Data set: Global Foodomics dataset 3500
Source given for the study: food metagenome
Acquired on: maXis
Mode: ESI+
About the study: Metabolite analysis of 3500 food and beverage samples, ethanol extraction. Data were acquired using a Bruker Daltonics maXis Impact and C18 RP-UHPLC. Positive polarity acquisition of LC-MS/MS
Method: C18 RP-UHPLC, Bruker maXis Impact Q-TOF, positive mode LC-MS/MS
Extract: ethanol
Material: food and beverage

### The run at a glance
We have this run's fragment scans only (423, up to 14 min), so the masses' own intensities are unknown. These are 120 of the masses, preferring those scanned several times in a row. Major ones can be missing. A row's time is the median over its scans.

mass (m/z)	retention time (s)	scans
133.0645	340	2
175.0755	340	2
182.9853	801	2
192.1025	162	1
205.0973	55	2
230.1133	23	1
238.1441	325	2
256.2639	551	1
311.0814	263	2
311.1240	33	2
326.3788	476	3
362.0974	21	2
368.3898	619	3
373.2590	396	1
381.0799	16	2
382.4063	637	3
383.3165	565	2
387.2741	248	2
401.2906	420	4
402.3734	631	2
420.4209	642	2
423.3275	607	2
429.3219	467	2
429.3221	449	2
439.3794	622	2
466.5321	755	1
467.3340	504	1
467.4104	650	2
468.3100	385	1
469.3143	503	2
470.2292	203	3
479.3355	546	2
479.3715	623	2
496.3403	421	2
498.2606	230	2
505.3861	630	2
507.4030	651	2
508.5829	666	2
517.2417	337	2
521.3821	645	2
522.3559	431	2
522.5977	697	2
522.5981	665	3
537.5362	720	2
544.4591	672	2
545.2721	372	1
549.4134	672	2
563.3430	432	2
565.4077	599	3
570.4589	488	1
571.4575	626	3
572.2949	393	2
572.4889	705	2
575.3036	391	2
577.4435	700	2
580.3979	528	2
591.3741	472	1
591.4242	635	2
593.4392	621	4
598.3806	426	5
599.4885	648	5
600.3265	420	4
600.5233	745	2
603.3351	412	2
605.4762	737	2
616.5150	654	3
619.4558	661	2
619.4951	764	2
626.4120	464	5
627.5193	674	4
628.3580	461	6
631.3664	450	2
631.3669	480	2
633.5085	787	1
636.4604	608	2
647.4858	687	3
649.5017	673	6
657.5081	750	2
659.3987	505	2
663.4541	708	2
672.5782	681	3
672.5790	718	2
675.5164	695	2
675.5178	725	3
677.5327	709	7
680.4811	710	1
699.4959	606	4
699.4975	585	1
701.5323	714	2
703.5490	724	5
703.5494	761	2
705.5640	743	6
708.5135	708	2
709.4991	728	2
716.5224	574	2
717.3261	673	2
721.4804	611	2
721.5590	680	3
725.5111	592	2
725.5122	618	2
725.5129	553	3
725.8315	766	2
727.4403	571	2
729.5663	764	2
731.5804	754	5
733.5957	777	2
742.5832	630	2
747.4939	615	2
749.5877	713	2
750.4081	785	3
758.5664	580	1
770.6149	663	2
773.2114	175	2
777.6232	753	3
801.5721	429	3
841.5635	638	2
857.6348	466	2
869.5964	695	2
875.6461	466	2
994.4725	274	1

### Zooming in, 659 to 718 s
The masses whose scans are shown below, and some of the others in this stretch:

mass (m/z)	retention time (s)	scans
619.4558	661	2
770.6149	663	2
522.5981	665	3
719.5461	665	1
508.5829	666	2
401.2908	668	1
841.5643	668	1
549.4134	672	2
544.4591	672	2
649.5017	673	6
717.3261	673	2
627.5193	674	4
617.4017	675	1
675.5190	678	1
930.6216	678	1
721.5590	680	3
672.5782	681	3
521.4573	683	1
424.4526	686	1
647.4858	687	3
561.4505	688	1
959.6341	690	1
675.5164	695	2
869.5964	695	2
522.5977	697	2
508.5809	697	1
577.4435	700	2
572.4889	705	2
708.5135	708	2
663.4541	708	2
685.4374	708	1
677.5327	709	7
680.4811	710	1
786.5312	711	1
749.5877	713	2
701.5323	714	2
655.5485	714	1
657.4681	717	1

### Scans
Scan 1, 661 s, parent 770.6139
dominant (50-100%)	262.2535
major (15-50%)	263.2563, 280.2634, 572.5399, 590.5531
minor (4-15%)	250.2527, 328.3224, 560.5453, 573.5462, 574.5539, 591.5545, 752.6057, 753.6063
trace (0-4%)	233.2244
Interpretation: [M+H]+ of HexCer 38:2;O3, C44H83NO9.
Peak formulas, by exact mass: 250.2527 C17H32N+; 262.2535 C18H32N+; 280.2634 C18H34NO+; 572.5399 C38H70NO2+ (C6H14O7 lost); 574.5539 C38H72NO2+ (C6H12O7 lost)

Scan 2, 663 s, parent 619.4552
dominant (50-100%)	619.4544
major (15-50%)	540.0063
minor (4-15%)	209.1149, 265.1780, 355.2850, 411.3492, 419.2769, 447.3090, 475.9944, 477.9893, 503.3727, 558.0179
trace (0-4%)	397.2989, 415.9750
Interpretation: Best ion formula, uncertain: C35H64NaO7+.

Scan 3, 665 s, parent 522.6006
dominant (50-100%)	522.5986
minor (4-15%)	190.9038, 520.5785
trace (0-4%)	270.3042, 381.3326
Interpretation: Reads as inorganic or metal-containing ion.

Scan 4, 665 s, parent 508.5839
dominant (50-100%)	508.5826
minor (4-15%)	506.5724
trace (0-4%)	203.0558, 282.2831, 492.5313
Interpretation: Best ion formula, uncertain: C35H74N+. A better scan would help confirm this.

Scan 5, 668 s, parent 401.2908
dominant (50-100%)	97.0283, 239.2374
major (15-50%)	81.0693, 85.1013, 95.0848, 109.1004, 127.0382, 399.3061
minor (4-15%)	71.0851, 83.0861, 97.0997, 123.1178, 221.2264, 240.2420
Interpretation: Ion formula C22H41O6+; adduct and structure open.
Peak formulas, by exact mass: 71.0851 C5H11+; 81.0693 C6H9+; 83.0861 C6H11+; 85.1013 C6H13+; 95.0848 C7H11+; 97.0283 C5H5O2+; 109.1004 C8H13+; 127.0382 C6H7O3+; 221.2264 C16H29+ (C6H12O6 lost); 239.2374 C16H31O+ (C6H10O5 lost)

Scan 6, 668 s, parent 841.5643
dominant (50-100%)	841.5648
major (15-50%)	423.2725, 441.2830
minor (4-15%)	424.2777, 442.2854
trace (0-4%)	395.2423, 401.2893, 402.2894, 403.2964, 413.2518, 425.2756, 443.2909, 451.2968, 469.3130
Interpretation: Best ion formula, uncertain: C44H82NaO13+.
Possible structures for C44H82O13 [M+Na]+ (probability): CCCCCCCCCCCCCCCC(=O)OCC1OC(OC2(COC(=O)CCCCCCCCCCCCCCC)OC(CO)C(O)C2O)C(O)C(O)C1O: 0.07; CCCCCCCC(CCCCCCC)C(=O)OCC1OC(OC2OC(COC(=O)C(CCCCCCC)CCCCCCC)C(O)C(O)C2O)C(O)C(O)C1O: 0.06; CCCCCCCCCCCCCCCC(=O)OCC1OC(OC2(CO)OC(CO)C(O)C2OC(=O)CCCCCCCCCCCCCCC)C(O)C(O)C1O: 0.03; not listed: 0.84
Peak formulas, by exact mass: 469.3130 C24H46NaO7+; 841.5648 C44H82NaO13+ precursor

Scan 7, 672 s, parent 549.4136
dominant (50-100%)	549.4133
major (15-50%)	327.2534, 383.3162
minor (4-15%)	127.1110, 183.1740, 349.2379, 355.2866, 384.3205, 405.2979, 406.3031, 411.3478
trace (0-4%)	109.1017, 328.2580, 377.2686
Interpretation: C31H58NaO6+; most likely C31H58O6 as [M+Na]+. No structure assigned. Likely class: Glycerolipids.
Peak formulas, by exact mass: 109.1017 C8H13+; 127.1110 C8H15O+; 183.1740 C12H23O+; 327.2534 C19H35O4+; 383.3162 C23H43O4+ (C8H15NaO2 lost); 405.2979 C23H42NaO4+ (C8H16O2 lost); 411.3478 C25H47O4+ (C6H11NaO2 lost); 549.4133 C31H58NaO6+ precursor

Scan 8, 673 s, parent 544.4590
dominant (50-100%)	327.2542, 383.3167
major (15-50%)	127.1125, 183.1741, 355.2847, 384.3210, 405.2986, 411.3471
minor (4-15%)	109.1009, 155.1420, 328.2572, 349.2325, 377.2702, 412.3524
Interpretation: Appears at about the same time as scan 7, and the two masses fit one molecule, C31H58O6, as [M+Na]+ there and [M+NH4]+ here. The ion is then C31H62NO6+.

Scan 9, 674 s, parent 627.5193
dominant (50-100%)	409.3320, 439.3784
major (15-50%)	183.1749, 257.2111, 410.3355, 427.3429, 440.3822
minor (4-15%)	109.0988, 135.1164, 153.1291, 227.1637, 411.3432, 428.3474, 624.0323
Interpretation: Best ion formula, uncertain: C37H71O7+.
Peak formulas, by exact mass: 135.1164 C10H15+; 183.1749 C12H23O+; 227.1637 C13H23O3+; 257.2111 C15H29O3+; 409.3320 C25H45O4+; 427.3429 C25H47O5+; 439.3784 C27H51O4+ (C10H20O3 lost)

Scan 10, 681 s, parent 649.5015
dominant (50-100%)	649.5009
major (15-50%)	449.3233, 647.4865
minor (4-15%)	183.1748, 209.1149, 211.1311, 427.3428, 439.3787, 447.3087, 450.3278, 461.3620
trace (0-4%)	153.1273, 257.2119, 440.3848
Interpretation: Best ion formula, uncertain: C37H70NaO7+. Another ion of the same compound would help confirm this.
Peak formulas, by exact mass: 153.1273 C10H17O+; 183.1748 C12H23O+; 209.1149 C10H18NaO3+; 427.3428 C25H47O5+; 439.3787 C27H51O4+; 447.3087 C25H44NaO5+; 449.3233 C25H46NaO5+; 649.5009 C37H70NaO7+ precursor

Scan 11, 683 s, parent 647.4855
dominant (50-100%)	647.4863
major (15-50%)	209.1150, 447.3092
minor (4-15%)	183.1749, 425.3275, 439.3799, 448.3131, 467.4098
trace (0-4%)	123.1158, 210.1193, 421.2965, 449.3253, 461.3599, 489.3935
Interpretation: Best ion formula, uncertain: C37H68NaO7+.
Peak formulas, by exact mass: 123.1158 C9H15+; 183.1749 C12H23O+; 209.1150 C10H18NaO3+; 447.3092 C25H44NaO5+; 449.3253 C27H45O5+; 467.4098 C29H55O4+ (C8H13NaO3 lost); 489.3935 C31H53O4+; 647.4863 C37H68NaO7+ precursor

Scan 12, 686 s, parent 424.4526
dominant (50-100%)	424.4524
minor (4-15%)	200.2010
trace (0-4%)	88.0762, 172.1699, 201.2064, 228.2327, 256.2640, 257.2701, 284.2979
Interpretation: C28H58NO+; most likely C28H57NO as [M+H]+. No structure assigned.
Possible structures for C28H57NO [M+H]+ (probability): N-hexadecyldodecanamide, CCCCCCCCCCCCCCCCNC(=O)CCCCCCCCCCC: 0.46; N-dodecylhexadecanamide, CCCCCCCCCCCCCCCC(=O)NCCCCCCCCCCCC: 0.14; N-octadecyldecanamide, CCCCCCCCCCCCCCCCCCNC(=O)CCCCCCCCC: 0.07; N-octylicosanamide, CCCCCCCCCCCCCCCCCCCC(=O)NCCCCCCCC: 0.04; N-tetradecyltetradecanamide, CCCCCCCCCCCCCCNC(=O)CCCCCCCCCCCCC: 0.03; not listed: 0.26
Peak formulas, by exact mass: 88.0762 C4H10NO+; 172.1699 C10H22NO+; 200.2010 C12H26NO+; 228.2327 C14H30NO+ (C14H28 lost); 256.2640 C16H34NO+ (C12H24 lost); 424.4524 C28H58NO+ precursor

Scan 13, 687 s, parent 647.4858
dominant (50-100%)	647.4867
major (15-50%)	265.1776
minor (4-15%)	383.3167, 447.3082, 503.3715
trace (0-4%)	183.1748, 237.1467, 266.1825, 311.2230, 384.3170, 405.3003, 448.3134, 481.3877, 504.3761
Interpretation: Best ion formula, uncertain: C37H68NaO7+.
Peak formulas, by exact mass: 183.1748 C12H23O+; 237.1467 C12H22NaO3+; 265.1776 C14H26NaO3+; 405.3003 C25H41O4+; 447.3082 C25H44NaO5+; 481.3877 C29H53O5+ (C8H15NaO2 lost); 503.3715 C29H52NaO5+ (C8H16O2 lost); 647.4867 C37H68NaO7+ precursor

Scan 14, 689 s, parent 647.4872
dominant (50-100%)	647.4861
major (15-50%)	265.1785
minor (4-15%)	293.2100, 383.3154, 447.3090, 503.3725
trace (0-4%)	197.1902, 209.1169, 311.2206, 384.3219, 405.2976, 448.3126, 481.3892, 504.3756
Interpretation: Best ion formula, uncertain: C37H68NaO7+.
Peak formulas, by exact mass: 197.1902 C13H25O+; 209.1169 C12H17O3+; 265.1785 C16H25O3+; 293.2100 C18H29O3+; 311.2206 C18H31O4+; 383.3154 C23H43O4+; 447.3090 C25H44NaO5+; 481.3892 C29H53O5+ (C8H15NaO2 lost); 647.4861 C37H68NaO7+ precursor

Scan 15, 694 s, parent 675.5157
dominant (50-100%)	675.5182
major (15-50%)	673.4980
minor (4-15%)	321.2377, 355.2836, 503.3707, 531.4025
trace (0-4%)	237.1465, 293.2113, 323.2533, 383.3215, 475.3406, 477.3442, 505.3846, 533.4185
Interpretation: Best ion formula, uncertain: C39H72NaO7+. A better scan would help confirm this.

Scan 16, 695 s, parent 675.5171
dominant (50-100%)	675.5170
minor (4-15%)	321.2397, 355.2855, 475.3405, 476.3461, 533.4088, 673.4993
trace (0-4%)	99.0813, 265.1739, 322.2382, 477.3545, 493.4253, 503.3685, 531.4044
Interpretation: Best ion formula, uncertain: C39H72NaO7+. A better scan would help confirm this.

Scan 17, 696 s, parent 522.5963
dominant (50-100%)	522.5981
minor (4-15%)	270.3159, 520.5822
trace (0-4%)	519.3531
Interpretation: Best ion formula, uncertain: C36H76N+.

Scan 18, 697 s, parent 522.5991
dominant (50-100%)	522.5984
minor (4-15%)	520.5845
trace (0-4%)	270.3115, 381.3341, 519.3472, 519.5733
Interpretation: Ion formula C36H76N+; adduct and structure open. A better scan would help confirm this.

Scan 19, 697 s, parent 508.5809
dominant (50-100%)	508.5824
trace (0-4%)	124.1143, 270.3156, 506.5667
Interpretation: Best ion formula, uncertain: C35H74N+.

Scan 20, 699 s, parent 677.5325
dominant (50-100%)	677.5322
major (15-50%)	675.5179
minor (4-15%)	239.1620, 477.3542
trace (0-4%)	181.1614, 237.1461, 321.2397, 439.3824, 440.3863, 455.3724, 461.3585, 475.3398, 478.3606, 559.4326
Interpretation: Best ion formula, uncertain: C39H74NaO7+.

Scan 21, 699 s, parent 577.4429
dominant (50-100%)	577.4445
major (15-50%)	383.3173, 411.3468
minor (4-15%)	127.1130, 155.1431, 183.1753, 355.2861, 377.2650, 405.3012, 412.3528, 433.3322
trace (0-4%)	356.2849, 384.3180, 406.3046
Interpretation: Best ion formula, uncertain: C33H62NaO6+. A better scan would help confirm this.

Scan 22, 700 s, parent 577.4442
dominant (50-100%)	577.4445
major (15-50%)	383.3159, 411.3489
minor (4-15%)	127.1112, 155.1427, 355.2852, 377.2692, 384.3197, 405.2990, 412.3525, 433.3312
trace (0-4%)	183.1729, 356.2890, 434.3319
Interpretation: Ion formula C33H62NaO6+; adduct and structure open. A better scan would help confirm this.

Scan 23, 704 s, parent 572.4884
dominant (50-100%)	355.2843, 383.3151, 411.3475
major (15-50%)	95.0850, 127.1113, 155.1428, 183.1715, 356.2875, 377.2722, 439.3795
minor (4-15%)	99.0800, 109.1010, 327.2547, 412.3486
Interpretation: Ion formula C33H66NO6+; adduct and structure open.
Peak formulas, by exact mass: 95.0850 C7H11+; 99.0800 C6H11O+; 109.1010 C8H13+; 127.1113 C8H15O+; 155.1428 C10H19O+; 355.2843 C21H39O4+; 383.3151 C23H43O4+ (C10H23NO2 lost); 411.3475 C25H47O4+ (C8H19NO2 lost); 439.3795 C30H49NO+•

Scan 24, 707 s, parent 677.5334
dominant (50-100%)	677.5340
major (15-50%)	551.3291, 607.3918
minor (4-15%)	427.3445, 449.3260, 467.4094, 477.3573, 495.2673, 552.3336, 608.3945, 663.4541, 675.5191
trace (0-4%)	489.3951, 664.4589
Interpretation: Best ion formula, uncertain: C39H74NaO7+.

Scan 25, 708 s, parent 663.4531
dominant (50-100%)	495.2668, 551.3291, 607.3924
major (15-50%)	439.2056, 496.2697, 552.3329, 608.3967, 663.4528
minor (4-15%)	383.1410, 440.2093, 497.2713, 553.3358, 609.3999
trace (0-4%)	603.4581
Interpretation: [M+H]+ of Tris(2,4-di-tert-butylphenyl)phosphate (C42H63O4P); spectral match. CC(C)(C)c1ccc(OP(=O)(Oc2ccc(C(C)(C)C)cc2C(C)(C)C)Oc2ccc(C(C)(C)C)cc2C(C)(C)C)c(C(C)(C)C)c1.
Peak formulas, by exact mass: 383.1410 C22H24O4P+; 495.2668 C30H40O4P+ (C12H24 lost); 551.3291 C34H48O4P+ (C8H16 lost); 607.3924 C38H56O4P+ (C4H8 lost); 663.4528 C42H64O4P+ precursor

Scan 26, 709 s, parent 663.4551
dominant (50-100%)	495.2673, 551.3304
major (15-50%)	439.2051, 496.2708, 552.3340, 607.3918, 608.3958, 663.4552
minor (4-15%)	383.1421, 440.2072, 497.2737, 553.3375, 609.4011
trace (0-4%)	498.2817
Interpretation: Ion formula C42H64O4P+; adduct and structure open.

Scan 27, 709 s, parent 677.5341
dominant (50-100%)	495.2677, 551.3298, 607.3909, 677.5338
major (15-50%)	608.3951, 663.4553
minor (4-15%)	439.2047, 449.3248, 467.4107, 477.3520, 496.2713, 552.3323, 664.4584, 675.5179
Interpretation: Best ion formula, uncertain: C39H74NaO7+. Much of the strong signal is not assigned to this ion.

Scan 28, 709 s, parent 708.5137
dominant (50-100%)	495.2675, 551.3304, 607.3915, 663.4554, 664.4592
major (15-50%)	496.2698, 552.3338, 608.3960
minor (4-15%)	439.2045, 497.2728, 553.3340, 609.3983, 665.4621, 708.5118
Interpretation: Losses from the precursor: C2H7N to 663.4554. Tentative formulas, best first: C51H66NO+, score 0.08.

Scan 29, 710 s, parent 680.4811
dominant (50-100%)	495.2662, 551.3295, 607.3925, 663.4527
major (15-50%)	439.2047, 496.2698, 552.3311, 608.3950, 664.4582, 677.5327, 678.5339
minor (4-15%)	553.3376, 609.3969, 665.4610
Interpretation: Elutes with scan 25, and the two masses fit one molecule, C42H63O4P, as [M+H]+ there and [M+NH4]+ here. [M+NH4]+ of C42H63O4P, probably Tris(2,4-di-tert-butylphenyl)phosphate, CC(C)(C)c1ccc(OP(=O)(Oc2ccc(C(C)(C)C)cc2C(C)(C)C)Oc2ccc(C(C)(C)C)cc2C(C)(C)C)c(C(C)(C)C)c1.
Possible structures for C42H63O4P [M+NH4]+ (probability): Tris(2,4-di-tert-butylphenyl)phosphate, CC(C)(C)c1ccc(OP(=O)(Oc2ccc(C(C)(C)C)cc2C(C)(C)C)Oc2ccc(C(C)(C)C)cc2C(C)(C)C)c(C(C)(C)C)c1: 0.79; not listed: 0.21
Peak formulas, by exact mass: 495.2662 C30H40O4P+ (C12H27N lost); 551.3295 C34H48O4P+ (C8H19N lost); 607.3925 C38H56O4P+ (C4H11N lost); 663.4527 C42H64O4P+ (NH3 lost); 664.4582 C42H65O4P+•

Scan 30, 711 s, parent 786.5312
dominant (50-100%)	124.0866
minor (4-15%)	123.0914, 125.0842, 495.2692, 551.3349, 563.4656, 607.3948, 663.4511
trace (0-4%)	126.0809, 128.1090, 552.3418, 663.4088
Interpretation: Best ion formula, uncertain: C42H77NO10P+. A better scan would help confirm this. Much of the strong signal is not assigned to this ion.

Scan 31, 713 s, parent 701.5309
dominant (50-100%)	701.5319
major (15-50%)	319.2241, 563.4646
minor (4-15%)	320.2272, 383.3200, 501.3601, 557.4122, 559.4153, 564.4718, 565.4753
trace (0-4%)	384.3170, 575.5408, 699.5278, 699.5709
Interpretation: Best ion formula, uncertain: C41H74NaO7+.
Peak formulas, by exact mass: 319.2241 C18H32NaO3+; 575.5408 C38H71O3+ (C3H3NaO4 lost)

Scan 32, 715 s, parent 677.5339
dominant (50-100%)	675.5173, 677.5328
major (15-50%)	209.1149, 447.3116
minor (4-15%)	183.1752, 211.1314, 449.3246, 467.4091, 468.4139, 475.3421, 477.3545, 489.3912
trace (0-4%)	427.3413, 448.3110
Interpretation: Best ion formula, uncertain: C39H74NaO7+. A better scan would help confirm this.

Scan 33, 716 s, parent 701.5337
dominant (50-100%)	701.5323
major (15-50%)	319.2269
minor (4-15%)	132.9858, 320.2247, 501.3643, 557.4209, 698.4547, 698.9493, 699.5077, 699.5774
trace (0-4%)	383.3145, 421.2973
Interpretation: Best ion formula, uncertain: C41H74NaO7+. A better scan would help confirm this.

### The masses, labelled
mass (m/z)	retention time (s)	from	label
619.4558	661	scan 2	tentatively C35H64NaO7+
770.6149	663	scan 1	HexCer 38:2;O3, C44H83NO9 [M+H]+
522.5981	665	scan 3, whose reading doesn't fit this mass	no label
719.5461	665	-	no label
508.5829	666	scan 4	tentatively C35H74N+
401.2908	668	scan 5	C22H41O6+
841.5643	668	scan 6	tentatively C44H82NaO13+
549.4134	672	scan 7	probably C31H58O6 [M+Na]+
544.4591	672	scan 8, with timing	probably [M+NH4]+ of the molecule that gives 549.4134 (C31H58O6)
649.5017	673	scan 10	tentatively C37H70NaO7+
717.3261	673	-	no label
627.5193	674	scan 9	tentatively C37H71O7+
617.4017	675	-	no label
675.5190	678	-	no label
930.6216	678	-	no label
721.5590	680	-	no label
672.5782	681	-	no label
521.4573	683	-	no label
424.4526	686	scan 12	probably C28H57NO [M+H]+
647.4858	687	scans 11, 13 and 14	tentatively C37H68NaO7+
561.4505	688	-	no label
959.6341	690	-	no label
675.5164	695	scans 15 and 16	tentatively C39H72NaO7+
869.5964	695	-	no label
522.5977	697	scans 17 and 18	tentatively C36H76N+
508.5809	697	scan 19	tentatively C35H74N+
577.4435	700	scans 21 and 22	tentatively C33H62NaO6+
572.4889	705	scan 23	C33H66NO6+
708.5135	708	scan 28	no label
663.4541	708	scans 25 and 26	putatively Tris(2,4-di-tert-butylphenyl)phosphate, C42H63O4P [M+H]+, usually a lab contaminant
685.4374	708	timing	probably [M+Na]+ of the molecule that gives 663.4541 (putatively Tris(2,4-di-tert-butylphenyl)phosphate), usually a lab contaminant
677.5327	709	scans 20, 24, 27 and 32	tentatively C39H74NaO7+
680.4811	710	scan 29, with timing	probably [M+NH4]+ of the molecule that gives 663.4541 (putatively Tris(2,4-di-tert-butylphenyl)phosphate), usually a lab contaminant
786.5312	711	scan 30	tentatively C42H77NO10P+ (the spectrum may be mixed)
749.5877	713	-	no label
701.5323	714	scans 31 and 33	tentatively C41H74NaO7+
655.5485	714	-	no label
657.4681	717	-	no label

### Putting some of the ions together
- At 672 s, 2 masses probably come from one molecule, C31H58O6: 549.4134 [M+Na]+ and 544.4591 [M+NH4]+.
- At 708 s, 3 masses probably come from one molecule, putatively Tris(2,4-di-tert-butylphenyl)phosphate (C42H63O4P), usually a lab contaminant: 663.4541 [M+H]+, 685.4374 [M+Na]+ and 680.4811 [M+NH4]+.